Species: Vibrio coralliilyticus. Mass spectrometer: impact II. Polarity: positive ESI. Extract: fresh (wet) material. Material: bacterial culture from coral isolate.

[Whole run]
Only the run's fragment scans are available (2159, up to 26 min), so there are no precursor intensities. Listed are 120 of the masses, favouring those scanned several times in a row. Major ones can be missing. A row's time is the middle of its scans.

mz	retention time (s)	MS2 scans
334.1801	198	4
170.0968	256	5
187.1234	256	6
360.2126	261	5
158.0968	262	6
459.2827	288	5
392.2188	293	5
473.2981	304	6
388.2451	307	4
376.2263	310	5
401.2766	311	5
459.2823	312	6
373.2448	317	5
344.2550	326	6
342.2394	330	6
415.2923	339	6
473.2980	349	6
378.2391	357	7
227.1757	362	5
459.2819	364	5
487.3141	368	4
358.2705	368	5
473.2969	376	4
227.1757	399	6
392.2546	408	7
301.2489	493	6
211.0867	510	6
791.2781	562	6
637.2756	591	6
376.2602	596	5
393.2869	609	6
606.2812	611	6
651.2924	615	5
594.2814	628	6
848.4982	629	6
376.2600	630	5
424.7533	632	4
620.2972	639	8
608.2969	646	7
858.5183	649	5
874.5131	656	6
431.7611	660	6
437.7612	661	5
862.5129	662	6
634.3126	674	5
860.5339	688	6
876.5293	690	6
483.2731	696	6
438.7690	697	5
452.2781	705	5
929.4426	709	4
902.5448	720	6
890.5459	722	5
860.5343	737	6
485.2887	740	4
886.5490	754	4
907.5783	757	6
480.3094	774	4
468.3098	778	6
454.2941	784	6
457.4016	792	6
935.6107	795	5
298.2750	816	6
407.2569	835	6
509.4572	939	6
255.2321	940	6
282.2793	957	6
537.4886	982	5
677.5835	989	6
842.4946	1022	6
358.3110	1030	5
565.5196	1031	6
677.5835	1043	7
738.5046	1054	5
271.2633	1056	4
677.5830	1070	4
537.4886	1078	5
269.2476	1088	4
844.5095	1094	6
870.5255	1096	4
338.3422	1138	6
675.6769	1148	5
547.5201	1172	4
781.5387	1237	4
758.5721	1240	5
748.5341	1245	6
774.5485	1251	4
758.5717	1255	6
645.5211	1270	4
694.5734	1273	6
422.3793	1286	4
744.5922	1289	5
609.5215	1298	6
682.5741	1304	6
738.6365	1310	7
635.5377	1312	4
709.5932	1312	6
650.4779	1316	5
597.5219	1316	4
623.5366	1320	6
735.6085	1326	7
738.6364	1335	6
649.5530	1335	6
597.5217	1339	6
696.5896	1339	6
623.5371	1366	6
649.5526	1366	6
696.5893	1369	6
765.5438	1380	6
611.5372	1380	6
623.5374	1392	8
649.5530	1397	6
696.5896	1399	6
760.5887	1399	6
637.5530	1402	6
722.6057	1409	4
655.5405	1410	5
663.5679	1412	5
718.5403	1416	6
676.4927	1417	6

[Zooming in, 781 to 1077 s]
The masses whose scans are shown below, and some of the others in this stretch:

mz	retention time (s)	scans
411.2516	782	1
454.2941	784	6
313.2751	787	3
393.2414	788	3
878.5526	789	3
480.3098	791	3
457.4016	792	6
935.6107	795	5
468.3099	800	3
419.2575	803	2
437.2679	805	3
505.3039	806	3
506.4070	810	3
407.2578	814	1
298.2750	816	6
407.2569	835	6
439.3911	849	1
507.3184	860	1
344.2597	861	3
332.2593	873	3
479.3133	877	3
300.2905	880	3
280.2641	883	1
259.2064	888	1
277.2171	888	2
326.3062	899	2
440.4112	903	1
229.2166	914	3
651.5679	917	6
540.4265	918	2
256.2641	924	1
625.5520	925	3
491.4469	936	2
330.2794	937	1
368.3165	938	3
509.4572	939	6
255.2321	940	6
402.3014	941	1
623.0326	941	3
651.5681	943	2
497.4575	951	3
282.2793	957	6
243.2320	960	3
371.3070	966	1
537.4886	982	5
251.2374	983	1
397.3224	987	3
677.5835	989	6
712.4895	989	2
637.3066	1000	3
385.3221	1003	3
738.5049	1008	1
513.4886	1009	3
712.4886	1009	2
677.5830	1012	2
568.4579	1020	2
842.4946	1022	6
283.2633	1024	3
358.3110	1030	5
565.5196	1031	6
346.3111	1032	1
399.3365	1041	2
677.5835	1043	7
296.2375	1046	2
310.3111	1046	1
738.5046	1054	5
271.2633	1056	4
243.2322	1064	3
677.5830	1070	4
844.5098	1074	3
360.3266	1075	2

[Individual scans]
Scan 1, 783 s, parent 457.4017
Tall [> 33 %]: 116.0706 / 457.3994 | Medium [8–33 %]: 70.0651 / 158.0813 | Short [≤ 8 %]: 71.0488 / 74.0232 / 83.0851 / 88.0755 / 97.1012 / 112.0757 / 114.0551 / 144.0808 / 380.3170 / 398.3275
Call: By mass alone: 158.0813 C7H12NO3+, 144.0808 C10H10N+, 116.0706 C5H10NO2+, 114.0551 C5H8NO2+, 97.1012 C7H13+, 88.0755 C4H10NO+, 83.0851 C6H11+, 74.0232 C2H4NO2+, 70.0651 C4H8N+. Commonly read as 70.0651 (proline immonium), though other structures fit. Formula candidates: C26H53N2O4+, score 0.32.

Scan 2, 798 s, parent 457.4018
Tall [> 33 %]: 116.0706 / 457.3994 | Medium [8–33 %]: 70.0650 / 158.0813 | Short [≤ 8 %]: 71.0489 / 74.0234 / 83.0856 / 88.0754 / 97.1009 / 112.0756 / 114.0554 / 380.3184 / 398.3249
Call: By mass alone: 158.0813 C7H12NO3+, 116.0706 C5H10NO2+, 114.0554 C5H8NO2+, 97.1009 C7H13+, 88.0754 C4H10NO+, 83.0856 C6H11+, 74.0234 C2H4NO2+, 70.0650 C4H8N+. Commonly read as 70.0650 (proline immonium), though other structures fit. Formula candidates: C26H53N2O4+, score 0.40.

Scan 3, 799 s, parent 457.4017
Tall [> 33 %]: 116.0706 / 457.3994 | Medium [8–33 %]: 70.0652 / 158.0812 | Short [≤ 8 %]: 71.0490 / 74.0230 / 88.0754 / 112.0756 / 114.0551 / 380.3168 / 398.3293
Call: Precursor loses C3H9N to 398.3293. By mass alone: 116.0706 C5H10NO2+, 114.0551 C5H8NO2+, 88.0754 C4H10NO+, 74.0230 C2H4NO2+, 70.0652 C4H8N+. Commonly read as 70.0652 (proline immonium), though other structures fit. Formula candidates: C26H53N2O4+, score 0.46.

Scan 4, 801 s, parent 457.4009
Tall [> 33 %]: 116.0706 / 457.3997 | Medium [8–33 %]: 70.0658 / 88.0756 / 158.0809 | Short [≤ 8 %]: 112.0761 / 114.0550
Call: Formula candidates: C26H53N2O4+, score 0.65. Top candidate: [M+H]+ of C26H52N2O4. If C26H53N2O4+: fragments: 158.0809 C7H12NO3+, 116.0706 C5H10NO2+, 114.0550 C5H8NO2+, 112.0761 C6H10NO+, 88.0756 C4H10NO+, 70.0658 C4H8N+.

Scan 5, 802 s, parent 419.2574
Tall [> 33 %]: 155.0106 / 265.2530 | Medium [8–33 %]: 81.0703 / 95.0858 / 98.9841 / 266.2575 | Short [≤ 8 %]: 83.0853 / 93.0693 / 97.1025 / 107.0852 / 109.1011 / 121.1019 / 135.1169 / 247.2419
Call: Tentatively CPA(18:1(9Z)/0:0), CCCCCCCCC=CCCCCCCCC(=O)OCC1COP(=O)(O)O1 or a related isomer (C21H39O6P, [M+H]+). Estimated probability 0.50. Class: Glycerophospholipids.
Peak formulas, by exact mass: 81.0703 C6H9+ | 83.0853 C6H11+ | 93.0693 C7H9+ | 95.0858 C7H11+ | 98.9841 H4O4P+ | 107.0852 C8H11+ | 109.1011 C8H13+ | 121.1019 C9H13+ | 135.1169 C10H15+ | 155.0106 C3H8O5P+ | 247.2419 C18H31+ | 265.2530 C18H33O+

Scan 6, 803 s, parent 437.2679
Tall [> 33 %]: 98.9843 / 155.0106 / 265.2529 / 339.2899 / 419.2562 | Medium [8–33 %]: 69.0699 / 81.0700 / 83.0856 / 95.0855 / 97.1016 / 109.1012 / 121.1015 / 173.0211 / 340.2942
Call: [M+H]+ of LPA 18:1, C21H41O7P; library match, given at the level the spectrum supports. (lysophosphatidic acid).
Peak formulas, by exact mass: 81.0700 C6H9+ | 83.0856 C6H11+ | 95.0855 C7H11+ | 97.1016 C7H13+ | 98.9843 H4O4P+ | 109.1012 C8H13+ | 121.1015 C9H13+ | 155.0106 C3H8O5P+ | 173.0211 C3H10O6P+ | 265.2529 C18H33O+ | 339.2899 C21H39O3+ (H3PO4 lost)

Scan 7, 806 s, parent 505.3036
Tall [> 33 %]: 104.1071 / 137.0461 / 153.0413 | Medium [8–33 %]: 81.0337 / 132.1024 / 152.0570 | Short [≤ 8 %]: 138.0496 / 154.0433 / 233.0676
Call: By mass alone: 132.1024 C6H14NO2+, 104.1071 C5H14NO+, 81.0337 C5H5O+. Commonly read as 104.1071 (choline), though other structures fit.

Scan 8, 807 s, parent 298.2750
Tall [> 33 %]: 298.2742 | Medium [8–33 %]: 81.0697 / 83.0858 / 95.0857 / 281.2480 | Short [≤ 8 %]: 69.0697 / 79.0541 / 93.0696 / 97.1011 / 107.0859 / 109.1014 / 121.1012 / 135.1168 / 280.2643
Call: Tentatively the lipid NAE 16:1 (C18H35NO2, [M+H]+). Estimated probability 0.94.
Peak formulas, by exact mass: 69.0697 C5H9+ | 79.0541 C6H7+ | 81.0697 C6H9+ | 83.0858 C6H11+ | 93.0696 C7H9+ | 95.0857 C7H11+ | 97.1011 C7H13+ | 107.0859 C8H11+ | 109.1014 C8H13+ | 121.1012 C9H13+ | 135.1168 C10H15+ | 280.2643 C18H34NO+ (H2O lost) | 281.2480 C18H33O2+ (NH3 lost) | 298.2742 C18H36NO2+ precursor

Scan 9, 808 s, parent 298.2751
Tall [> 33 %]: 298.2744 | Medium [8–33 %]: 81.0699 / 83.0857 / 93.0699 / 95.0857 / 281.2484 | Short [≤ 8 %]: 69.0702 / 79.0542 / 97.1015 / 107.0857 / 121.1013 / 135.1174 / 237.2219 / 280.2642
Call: Tentatively the lipid NAE 16:1 (C18H35NO2, [M+H]+). Estimated probability 0.94.
Peak formulas, by exact mass: 69.0702 C5H9+ | 79.0542 C6H7+ | 81.0699 C6H9+ | 83.0857 C6H11+ | 93.0699 C7H9+ | 95.0857 C7H11+ | 97.1015 C7H13+ | 107.0857 C8H11+ | 121.1013 C9H13+ | 135.1174 C10H15+ | 237.2219 C16H29O+ (C2H7NO lost) | 280.2642 C18H34NO+ (H2O lost) | 281.2484 C18H33O2+ (NH3 lost) | 298.2744 C18H36NO2+ precursor

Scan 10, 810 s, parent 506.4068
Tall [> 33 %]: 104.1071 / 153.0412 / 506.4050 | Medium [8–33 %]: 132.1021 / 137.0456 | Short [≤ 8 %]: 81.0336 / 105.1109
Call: By mass alone: 132.1021 C6H14NO2+, 104.1071 C5H14NO+, 81.0336 C5H5O+. Commonly read as 104.1071 (choline), though other structures fit.

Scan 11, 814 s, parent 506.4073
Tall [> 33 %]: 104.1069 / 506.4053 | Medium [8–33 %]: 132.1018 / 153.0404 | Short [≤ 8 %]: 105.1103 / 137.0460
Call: By mass alone: 104.1069 C5H14NO+. Commonly read as 104.1069 (choline), though other structures fit. Formula candidates: C27H56NO7+, score 0.26.

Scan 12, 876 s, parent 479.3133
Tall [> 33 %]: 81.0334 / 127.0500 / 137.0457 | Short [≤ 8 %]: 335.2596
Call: Best ion formula, uncertain: C26H43N2O6+. Estimated probability 0.67. Class: Pyrimidine nucleosides.
Peak formulas, by exact mass: 81.0334 C5H5O+ | 127.0500 C5H7N2O2+ | 335.2596 C21H35O3+
Possible structures for C26H42N2O6 [M+H]+ (probability): CCCCCCC=CCCCCCCCC(=O)OCC1OC(n2cc(C)c(=O)[nH]c2=O)CC1O (in silico), p=12% | other, p=88%

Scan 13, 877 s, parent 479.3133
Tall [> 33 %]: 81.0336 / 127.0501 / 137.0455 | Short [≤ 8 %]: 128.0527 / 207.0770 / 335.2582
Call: Best ion formula, uncertain: C26H43N2O6+. Estimated probability 0.67. Class: Pyrimidine nucleosides.
Peak formulas, by exact mass: 81.0336 C5H5O+ | 127.0501 C5H7N2O2+ | 207.0770 C10H11N2O3+ | 335.2582 C21H35O3+
Possible structures for C26H42N2O6 [M+H]+ (probability): CCCCCCC=CCCCCCCCC(=O)OCC1OC(n2cc(C)c(=O)[nH]c2=O)CC1O (in silico), p=12% | other, p=88%

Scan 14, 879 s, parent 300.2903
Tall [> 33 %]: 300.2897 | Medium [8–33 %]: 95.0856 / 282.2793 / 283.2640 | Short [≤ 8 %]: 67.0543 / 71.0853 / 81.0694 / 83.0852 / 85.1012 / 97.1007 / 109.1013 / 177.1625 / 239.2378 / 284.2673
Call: Likely Palmitoylethanolamide, CCCCCCCCCCCCCCCC(=O)NCCO or a close isomer (C18H37NO2, [M+H]+). Estimated probability 0.74. Class: Organonitrogen compounds.
Peak formulas, by exact mass: 67.0543 C5H7+ | 71.0853 C5H11+ | 81.0694 C6H9+ | 83.0852 C6H11+ | 85.1012 C6H13+ | 95.0856 C7H11+ | 97.1007 C7H13+ | 109.1013 C8H13+ | 239.2378 C16H31O+ (C2H7NO lost) | 282.2793 C18H36NO+ (H2O lost) | 283.2640 C18H35O2+ (NH3 lost) | 300.2897 C18H38NO2+ precursor

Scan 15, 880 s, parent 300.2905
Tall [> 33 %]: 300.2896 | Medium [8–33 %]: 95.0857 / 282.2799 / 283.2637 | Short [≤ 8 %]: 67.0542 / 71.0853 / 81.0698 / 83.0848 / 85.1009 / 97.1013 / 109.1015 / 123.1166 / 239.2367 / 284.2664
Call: Likely Palmitoylethanolamide, CCCCCCCCCCCCCCCC(=O)NCCO or a close isomer (C18H37NO2, [M+H]+). Estimated probability 0.75. Class: Organonitrogen compounds.
Peak formulas, by exact mass: 67.0542 C5H7+ | 71.0853 C5H11+ | 81.0698 C6H9+ | 83.0848 C6H11+ | 85.1009 C6H13+ | 95.0857 C7H11+ | 97.1013 C7H13+ | 109.1015 C8H13+ | 123.1166 C9H15+ | 239.2367 C16H31O+ (C2H7NO lost) | 282.2799 C18H36NO+ (H2O lost) | 283.2637 C18H35O2+ (NH3 lost) | 300.2896 C18H38NO2+ precursor

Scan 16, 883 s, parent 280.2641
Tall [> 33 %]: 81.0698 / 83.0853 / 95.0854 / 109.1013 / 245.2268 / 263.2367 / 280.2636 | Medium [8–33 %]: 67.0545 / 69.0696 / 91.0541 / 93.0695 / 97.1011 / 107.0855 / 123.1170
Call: Likely the lipid FA 18:2 amide (C18H33NO, [M+H]+). Estimated probability 0.78.
Peak formulas, by exact mass: 67.0545 C5H7+ | 69.0696 C5H9+ | 81.0698 C6H9+ | 83.0853 C6H11+ | 91.0541 C7H7+ | 93.0695 C7H9+ | 95.0854 C7H11+ | 97.1011 C7H13+ | 107.0855 C8H11+ | 109.1013 C8H13+ | 123.1170 C9H15+ | 245.2268 C18H29+ (H2O + NH3 lost) | 263.2367 C18H31O+ (NH3 lost) | 280.2636 C18H34NO+ precursor

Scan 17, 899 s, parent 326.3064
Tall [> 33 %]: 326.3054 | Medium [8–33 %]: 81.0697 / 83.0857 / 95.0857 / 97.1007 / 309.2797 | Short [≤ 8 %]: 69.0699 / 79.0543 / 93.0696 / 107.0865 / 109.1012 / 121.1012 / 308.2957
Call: Tentatively the lipid NAE 18:1 (C20H39NO2, [M+H]+). Estimated probability 0.51.
Peak formulas, by exact mass: 69.0699 C5H9+ | 79.0543 C6H7+ | 81.0697 C6H9+ | 83.0857 C6H11+ | 93.0696 C7H9+ | 95.0857 C7H11+ | 97.1007 C7H13+ | 109.1012 C8H13+ | 121.1012 C9H13+ | 308.2957 C20H38NO+ (H2O lost) | 309.2797 C20H37O2+ (NH3 lost) | 326.3054 C20H40NO2+ precursor

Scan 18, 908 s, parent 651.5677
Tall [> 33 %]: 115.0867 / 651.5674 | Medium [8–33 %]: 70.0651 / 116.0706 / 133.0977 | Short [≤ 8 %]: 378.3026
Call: Tentatively CCCCCCCCC=CCCCCCCCCCCCC(=O)OC(CCCCC)CCCCCC(=O)NC(CCCN)C(=O)O or a related isomer (C39H74N2O5, [M+H]+). Estimated probability 0.53. Class: Carboxylic acids and derivatives.
Peak formulas, by exact mass: 70.0651 C4H8N+ | 115.0867 C5H11N2O+ | 116.0706 C5H10NO2+ | 133.0977 C5H13N2O2+ | 651.5674 C39H75N2O5+ precursor

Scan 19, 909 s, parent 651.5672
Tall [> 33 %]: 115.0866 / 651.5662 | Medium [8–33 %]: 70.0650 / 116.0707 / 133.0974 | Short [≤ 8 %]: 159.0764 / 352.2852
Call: Tentatively CCCCCCCCC=CCCCCCCCCCCCC(=O)OC(CCCCC)CCCCCC(=O)NC(CCCN)C(=O)O or a related isomer (C39H74N2O5, [M+H]+). Estimated probability 0.53. Class: Carboxylic acids and derivatives.
Peak formulas, by exact mass: 70.0650 C4H8N+ | 115.0866 C5H11N2O+ | 116.0707 C5H10NO2+ | 133.0974 C5H13N2O2+ | 159.0764 C6H11N2O3+ | 352.2852 C21H38NO3+ | 651.5662 C39H75N2O5+ precursor

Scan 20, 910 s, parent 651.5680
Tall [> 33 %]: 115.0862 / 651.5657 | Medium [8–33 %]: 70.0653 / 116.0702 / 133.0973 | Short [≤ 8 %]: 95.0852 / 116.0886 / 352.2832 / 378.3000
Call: Tentatively CCCCCCCCC=CCCCCCCCCCCCC(=O)OC(CCCCC)CCCCCC(=O)NC(CCCN)C(=O)O or a related isomer (C39H74N2O5, [M+H]+). Estimated probability 0.53. Class: Carboxylic acids and derivatives.
Peak formulas, by exact mass: 70.0653 C4H8N+ | 95.0852 C7H11+ | 115.0862 C5H11N2O+ | 116.0702 C5H10NO2+ | 133.0973 C5H13N2O2+ | 352.2832 C21H38NO3+ | 378.3000 C23H40NO3+ | 651.5657 C39H75N2O5+ precursor

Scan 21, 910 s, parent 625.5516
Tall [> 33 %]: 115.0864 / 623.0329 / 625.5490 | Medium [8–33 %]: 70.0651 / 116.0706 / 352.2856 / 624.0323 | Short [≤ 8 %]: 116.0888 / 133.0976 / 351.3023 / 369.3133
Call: C37H73N2O5+; most likely C37H72N2O5 as [M+H]+. No structure assigned. Estimated probability 1.00. Class: Carboxylic acids and derivatives.
Peak formulas, by exact mass: 70.0651 C4H8N+ | 115.0864 C5H11N2O+ | 116.0706 C5H10NO2+ | 133.0976 C5H13N2O2+ | 351.3023 C21H39N2O2+ | 352.2856 C21H38NO3+ | 625.5490 C37H73N2O5+ precursor
Possible structures for C37H72N2O5 [M+H]+ (probability): CCCCCCCCCCCCCCCC(=O)OC(CCCCCCCCCCCCC)CC(=O)NC(CCCN)C(=O)O, p=20% | CCCCCCCCCCCCCCCC(=O)OC(CCCCCCCC)CCCCCCC(=O)NC(CCCN)C(=O)O, p=5% | other, p=75%

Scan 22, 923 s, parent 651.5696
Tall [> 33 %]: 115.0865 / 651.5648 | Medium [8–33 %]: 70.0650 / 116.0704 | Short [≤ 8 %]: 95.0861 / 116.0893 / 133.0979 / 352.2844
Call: Tentatively CCCCCCCCC=CCCCCCCCCCCCC(=O)OC(CCCCC)CCCCCC(=O)NC(CCCN)C(=O)O or a related isomer (C39H74N2O5, [M+H]+). Estimated probability 0.53. Class: Carboxylic acids and derivatives.
Peak formulas, by exact mass: 70.0650 C4H8N+ | 95.0861 C7H11+ | 115.0865 C5H11N2O+ | 116.0704 C5H10NO2+ | 133.0979 C5H13N2O2+ | 352.2844 C21H38NO3+ | 651.5648 C39H75N2O5+ precursor

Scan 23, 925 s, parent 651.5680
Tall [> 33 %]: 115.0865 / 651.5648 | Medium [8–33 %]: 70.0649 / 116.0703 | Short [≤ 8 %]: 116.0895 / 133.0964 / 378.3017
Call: Tentatively CCCCCCCCC=CCCCCCCCCCCCC(=O)OC(CCCCC)CCCCCC(=O)NC(CCCN)C(=O)O or a related isomer (C39H74N2O5, [M+H]+). Estimated probability 0.52. Class: Carboxylic acids and derivatives.
Peak formulas, by exact mass: 70.0649 C4H8N+ | 115.0865 C5H11N2O+ | 116.0703 C5H10NO2+ | 133.0964 C5H13N2O2+ | 378.3017 C23H40NO3+ | 651.5648 C39H75N2O5+ precursor

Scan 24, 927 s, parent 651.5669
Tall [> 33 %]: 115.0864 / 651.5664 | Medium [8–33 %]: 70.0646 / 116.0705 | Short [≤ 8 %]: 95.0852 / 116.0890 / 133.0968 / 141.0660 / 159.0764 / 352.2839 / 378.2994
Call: Tentatively CCCCCCCCC=CCCCCCCCCCCCC(=O)OC(CCCCC)CCCCCC(=O)NC(CCCN)C(=O)O or a related isomer (C39H74N2O5, [M+H]+). Estimated probability 0.52. Class: Carboxylic acids and derivatives.
Peak formulas, by exact mass: 70.0646 C4H8N+ | 95.0852 C7H11+ | 115.0864 C5H11N2O+ | 116.0705 C5H10NO2+ | 133.0968 C5H13N2O2+ | 141.0660 C6H9N2O2+ | 159.0764 C6H11N2O3+ | 352.2839 C21H38NO3+ | 378.2994 C23H40NO3+ | 651.5664 C39H75N2O5+ precursor

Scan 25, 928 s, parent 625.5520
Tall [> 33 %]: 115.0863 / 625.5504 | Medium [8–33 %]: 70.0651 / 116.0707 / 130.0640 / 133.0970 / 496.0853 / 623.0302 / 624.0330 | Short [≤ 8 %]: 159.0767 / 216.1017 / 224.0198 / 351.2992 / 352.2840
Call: C37H73N2O5+; most likely C37H72N2O5 as [M+H]+. No structure assigned. Estimated probability 0.99. Class: Carboxylic acids and derivatives.
Peak formulas, by exact mass: 70.0651 C4H8N+ | 115.0863 C5H11N2O+ | 116.0707 C5H10NO2+ | 130.0640 C9H8N+ | 133.0970 C5H13N2O2+ | 159.0767 C6H11N2O3+ | 216.1017 C13H14NO2+ | 351.2992 C21H39N2O2+ | 352.2840 C21H38NO3+ | 625.5504 C37H73N2O5+ precursor
Possible structures for C37H72N2O5 [M+H]+ (probability): CCCCCCCCCCCCCCCC(=O)OC(CCCCCCCCCCCCC)CC(=O)NC(CCCN)C(=O)O, p=20% | CCCCCCCCCCCCCCCC(=O)OC(CCCCCCCC)CCCCCCC(=O)NC(CCCN)C(=O)O, p=5% | other, p=75%

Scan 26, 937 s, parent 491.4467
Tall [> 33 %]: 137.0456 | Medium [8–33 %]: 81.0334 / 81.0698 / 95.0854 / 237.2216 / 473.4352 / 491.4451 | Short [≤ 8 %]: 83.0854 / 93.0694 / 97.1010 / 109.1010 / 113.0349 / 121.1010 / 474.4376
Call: Best ion formula, uncertain: C32H59O3+. This scan alone may not settle the call. Some main peaks are unassigned, so the spectrum may be mixed.

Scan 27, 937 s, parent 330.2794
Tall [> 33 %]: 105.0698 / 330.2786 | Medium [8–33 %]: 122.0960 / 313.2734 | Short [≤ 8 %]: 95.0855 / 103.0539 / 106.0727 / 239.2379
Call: C22H36NO+; most likely C22H35NO as [M+H]+. No structure assigned. Estimated probability 0.71.
Peak formulas, by exact mass: 95.0855 C7H11+ | 103.0539 C8H7+ | 105.0698 C8H9+ | 122.0960 C8H12N+ | 239.2379 C16H31O+ (C6H5N lost) | 330.2786 C22H36NO+ precursor

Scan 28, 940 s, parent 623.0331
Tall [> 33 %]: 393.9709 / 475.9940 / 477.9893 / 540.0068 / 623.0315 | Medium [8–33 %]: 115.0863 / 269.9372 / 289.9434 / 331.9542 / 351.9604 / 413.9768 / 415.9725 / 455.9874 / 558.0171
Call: By mass alone: 115.0863 C5H11N2O+.

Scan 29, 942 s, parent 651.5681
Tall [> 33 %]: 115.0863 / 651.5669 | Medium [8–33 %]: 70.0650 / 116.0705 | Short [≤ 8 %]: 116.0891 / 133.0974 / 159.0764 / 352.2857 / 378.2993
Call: Tentatively CCCCCCCCC=CCCCCCCCCCCCC(=O)OC(CCCCC)CCCCCC(=O)NC(CCCN)C(=O)O or a related isomer (C39H74N2O5, [M+H]+). Estimated probability 0.52. Class: Carboxylic acids and derivatives.
Peak formulas, by exact mass: 70.0650 C4H8N+ | 115.0863 C5H11N2O+ | 116.0705 C5H10NO2+ | 133.0974 C5H13N2O2+ | 159.0764 C6H11N2O3+ | 352.2857 C21H38NO3+ | 378.2993 C23H40NO3+ | 651.5669 C39H75N2O5+ precursor

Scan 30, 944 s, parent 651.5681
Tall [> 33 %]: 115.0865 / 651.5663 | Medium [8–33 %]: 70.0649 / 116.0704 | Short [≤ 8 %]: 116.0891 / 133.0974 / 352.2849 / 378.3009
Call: Tentatively CCCCCCCCC=CCCCCCCCCCCCC(=O)OC(CCCCC)CCCCCC(=O)NC(CCCN)C(=O)O or a related isomer (C39H74N2O5, [M+H]+). Estimated probability 0.52. Class: Carboxylic acids and derivatives.
Peak formulas, by exact mass: 70.0649 C4H8N+ | 115.0865 C5H11N2O+ | 116.0704 C5H10NO2+ | 133.0974 C5H13N2O2+ | 352.2849 C21H38NO3+ | 378.3009 C23H40NO3+ | 651.5663 C39H75N2O5+ precursor

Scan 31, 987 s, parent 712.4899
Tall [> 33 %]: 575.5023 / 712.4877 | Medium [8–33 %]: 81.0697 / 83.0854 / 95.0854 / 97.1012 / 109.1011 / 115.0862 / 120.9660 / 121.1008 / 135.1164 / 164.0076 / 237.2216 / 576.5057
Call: C37H72NNaO8P+; most likely C37H72NO8P as [M+Na]+. No structure assigned. Estimated probability 0.89. Class: Glycerophospholipids.
Peak formulas, by exact mass: 81.0697 C6H9+ | 83.0854 C6H11+ | 95.0854 C7H11+ | 97.1012 C7H13+ | 109.1011 C8H13+ | 121.1008 C9H13+ | 135.1164 C10H15+ | 164.0076 C2H8NNaO4P+ | 237.2216 C16H29O+ | 575.5023 C35H68NaO4+ | 712.4877 C37H72NNaO8P+ precursor

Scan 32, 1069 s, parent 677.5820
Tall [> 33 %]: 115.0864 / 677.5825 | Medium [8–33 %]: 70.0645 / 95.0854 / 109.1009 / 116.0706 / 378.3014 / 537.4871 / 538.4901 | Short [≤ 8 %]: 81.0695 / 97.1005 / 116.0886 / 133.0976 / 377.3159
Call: C41H77N2O5+; most likely C41H76N2O5 as [M+H]+. No structure assigned. Estimated probability 0.90.
Peak formulas, by exact mass: 70.0645 C4H8N+ | 81.0695 C6H9+ | 95.0854 C7H11+ | 97.1005 C7H13+ | 109.1009 C8H13+ | 115.0864 C5H11N2O+ | 116.0706 C5H10NO2+ | 133.0976 C5H13N2O2+ | 377.3159 C23H41N2O2+ | 378.3014 C23H40NO3+ | 537.4871 C34H65O4+ | 677.5825 C41H77N2O5+ precursor
Possible structures for C41H76N2O5 [M+H]+ (probability): CCCCCCCCC=CCCCCCCCC(=O)OC(C=CCCCCCCCC)CCCCCCC(=O)NC(CCCN)C(=O)O, p=27% | CCCCCC=CCC=CCCCCCCCCCCCC(=O)OC(CCCCCC)CCCCCCC(=O)NC(CCCN)C(=O)O, p=3% | other, p=70%

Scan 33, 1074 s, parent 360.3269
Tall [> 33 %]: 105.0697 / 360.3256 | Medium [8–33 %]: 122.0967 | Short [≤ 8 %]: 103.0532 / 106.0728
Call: Likely C16 0 N-Acyl 2-phenylethylamine, CCCCCCCCCCCCCCCC(=O)NCCc1ccccc1 or a close isomer (C24H41NO, [M+H]+). Estimated probability 0.80. Class: Fatty Acyls.
Peak formulas, by exact mass: 103.0532 C8H7+ | 105.0697 C8H9+ | 122.0967 C8H12N+ | 360.3256 C24H42NO+ precursor

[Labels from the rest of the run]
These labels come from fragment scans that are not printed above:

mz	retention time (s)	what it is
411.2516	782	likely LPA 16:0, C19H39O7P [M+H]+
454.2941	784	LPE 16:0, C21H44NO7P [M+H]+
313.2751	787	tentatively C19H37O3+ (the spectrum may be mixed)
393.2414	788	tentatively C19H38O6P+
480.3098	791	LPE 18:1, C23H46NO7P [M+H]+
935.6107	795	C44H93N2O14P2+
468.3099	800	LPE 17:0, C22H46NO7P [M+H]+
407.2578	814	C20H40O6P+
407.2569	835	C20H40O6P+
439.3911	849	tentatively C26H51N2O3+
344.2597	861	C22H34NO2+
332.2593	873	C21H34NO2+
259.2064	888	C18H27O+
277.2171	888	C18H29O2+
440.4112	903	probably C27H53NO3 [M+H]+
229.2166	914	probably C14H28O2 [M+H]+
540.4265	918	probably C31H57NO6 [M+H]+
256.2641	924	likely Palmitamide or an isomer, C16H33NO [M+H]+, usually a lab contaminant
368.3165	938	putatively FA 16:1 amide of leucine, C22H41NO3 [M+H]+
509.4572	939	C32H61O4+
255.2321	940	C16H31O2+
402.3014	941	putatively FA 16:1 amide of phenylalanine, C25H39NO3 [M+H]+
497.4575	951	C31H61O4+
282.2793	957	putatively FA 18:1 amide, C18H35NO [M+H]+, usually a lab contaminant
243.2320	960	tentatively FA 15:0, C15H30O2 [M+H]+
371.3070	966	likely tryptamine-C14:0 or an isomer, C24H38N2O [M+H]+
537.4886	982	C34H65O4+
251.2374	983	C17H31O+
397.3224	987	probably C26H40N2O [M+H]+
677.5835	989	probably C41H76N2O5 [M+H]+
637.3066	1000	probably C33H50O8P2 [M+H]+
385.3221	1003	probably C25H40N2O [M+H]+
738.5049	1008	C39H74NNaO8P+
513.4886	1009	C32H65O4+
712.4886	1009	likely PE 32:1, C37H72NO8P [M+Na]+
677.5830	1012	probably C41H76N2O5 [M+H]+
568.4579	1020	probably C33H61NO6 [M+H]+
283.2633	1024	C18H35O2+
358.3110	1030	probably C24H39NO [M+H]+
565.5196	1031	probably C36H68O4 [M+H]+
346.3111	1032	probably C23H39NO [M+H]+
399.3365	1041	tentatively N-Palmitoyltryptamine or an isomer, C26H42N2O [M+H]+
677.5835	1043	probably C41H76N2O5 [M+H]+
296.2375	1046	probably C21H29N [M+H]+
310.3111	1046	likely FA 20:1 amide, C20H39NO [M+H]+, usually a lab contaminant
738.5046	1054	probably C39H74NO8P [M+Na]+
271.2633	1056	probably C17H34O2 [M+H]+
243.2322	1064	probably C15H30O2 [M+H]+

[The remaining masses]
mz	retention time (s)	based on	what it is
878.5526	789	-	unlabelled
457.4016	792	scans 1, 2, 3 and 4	unlabelled
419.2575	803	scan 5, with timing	tentatively CPA(18:1(9Z)/0:0) or an isomer, C21H39O6P [M+H]+, though it may just be [M+H-H2O]+ of the molecule that gives 437.2679 (putatively LPA 18:1)
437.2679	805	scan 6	putatively LPA 18:1, C21H41O7P [M+H]+
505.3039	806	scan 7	unlabelled
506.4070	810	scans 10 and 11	unlabelled
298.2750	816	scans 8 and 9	tentatively NAE 16:1, C18H35NO2 [M+H]+
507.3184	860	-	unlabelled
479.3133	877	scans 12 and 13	tentatively C26H43N2O6+
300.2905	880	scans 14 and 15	likely Palmitoylethanolamide or an isomer, C18H37NO2 [M+H]+
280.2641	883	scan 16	likely FA 18:2 amide, C18H33NO [M+H]+
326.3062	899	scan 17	tentatively NAE 18:1, C20H39NO2 [M+H]+
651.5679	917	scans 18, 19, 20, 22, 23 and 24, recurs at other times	tentatively CCCCCCCCC=CCCCCCCCCCCCC(=O)OC(CCCCC)CCCCCC(=O)NC(CCCN)C(=O)O or an isomer, C39H74N2O5 [M+H]+ (perhaps background, or a peak's tail)
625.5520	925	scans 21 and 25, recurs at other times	probably C37H72N2O5 [M+H]+ (perhaps background, or a peak's tail)
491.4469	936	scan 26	tentatively C32H59O3+ (the spectrum may be mixed)
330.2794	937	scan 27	probably C22H35NO [M+H]+
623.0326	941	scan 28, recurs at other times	unlabelled (perhaps background, or a peak's tail)
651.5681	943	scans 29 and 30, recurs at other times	tentatively CCCCCCCCC=CCCCCCCCCCCCC(=O)OC(CCCCC)CCCCCC(=O)NC(CCCN)C(=O)O or an isomer, C39H74N2O5 [M+H]+ (perhaps background, or a peak's tail)
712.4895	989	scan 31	probably C37H72NO8P [M+Na]+
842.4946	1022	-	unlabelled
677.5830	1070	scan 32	probably C41H76N2O5 [M+H]+
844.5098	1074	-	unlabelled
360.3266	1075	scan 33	likely C16 0 N-Acyl 2-phenylethylamine or an isomer, C24H41NO [M+H]+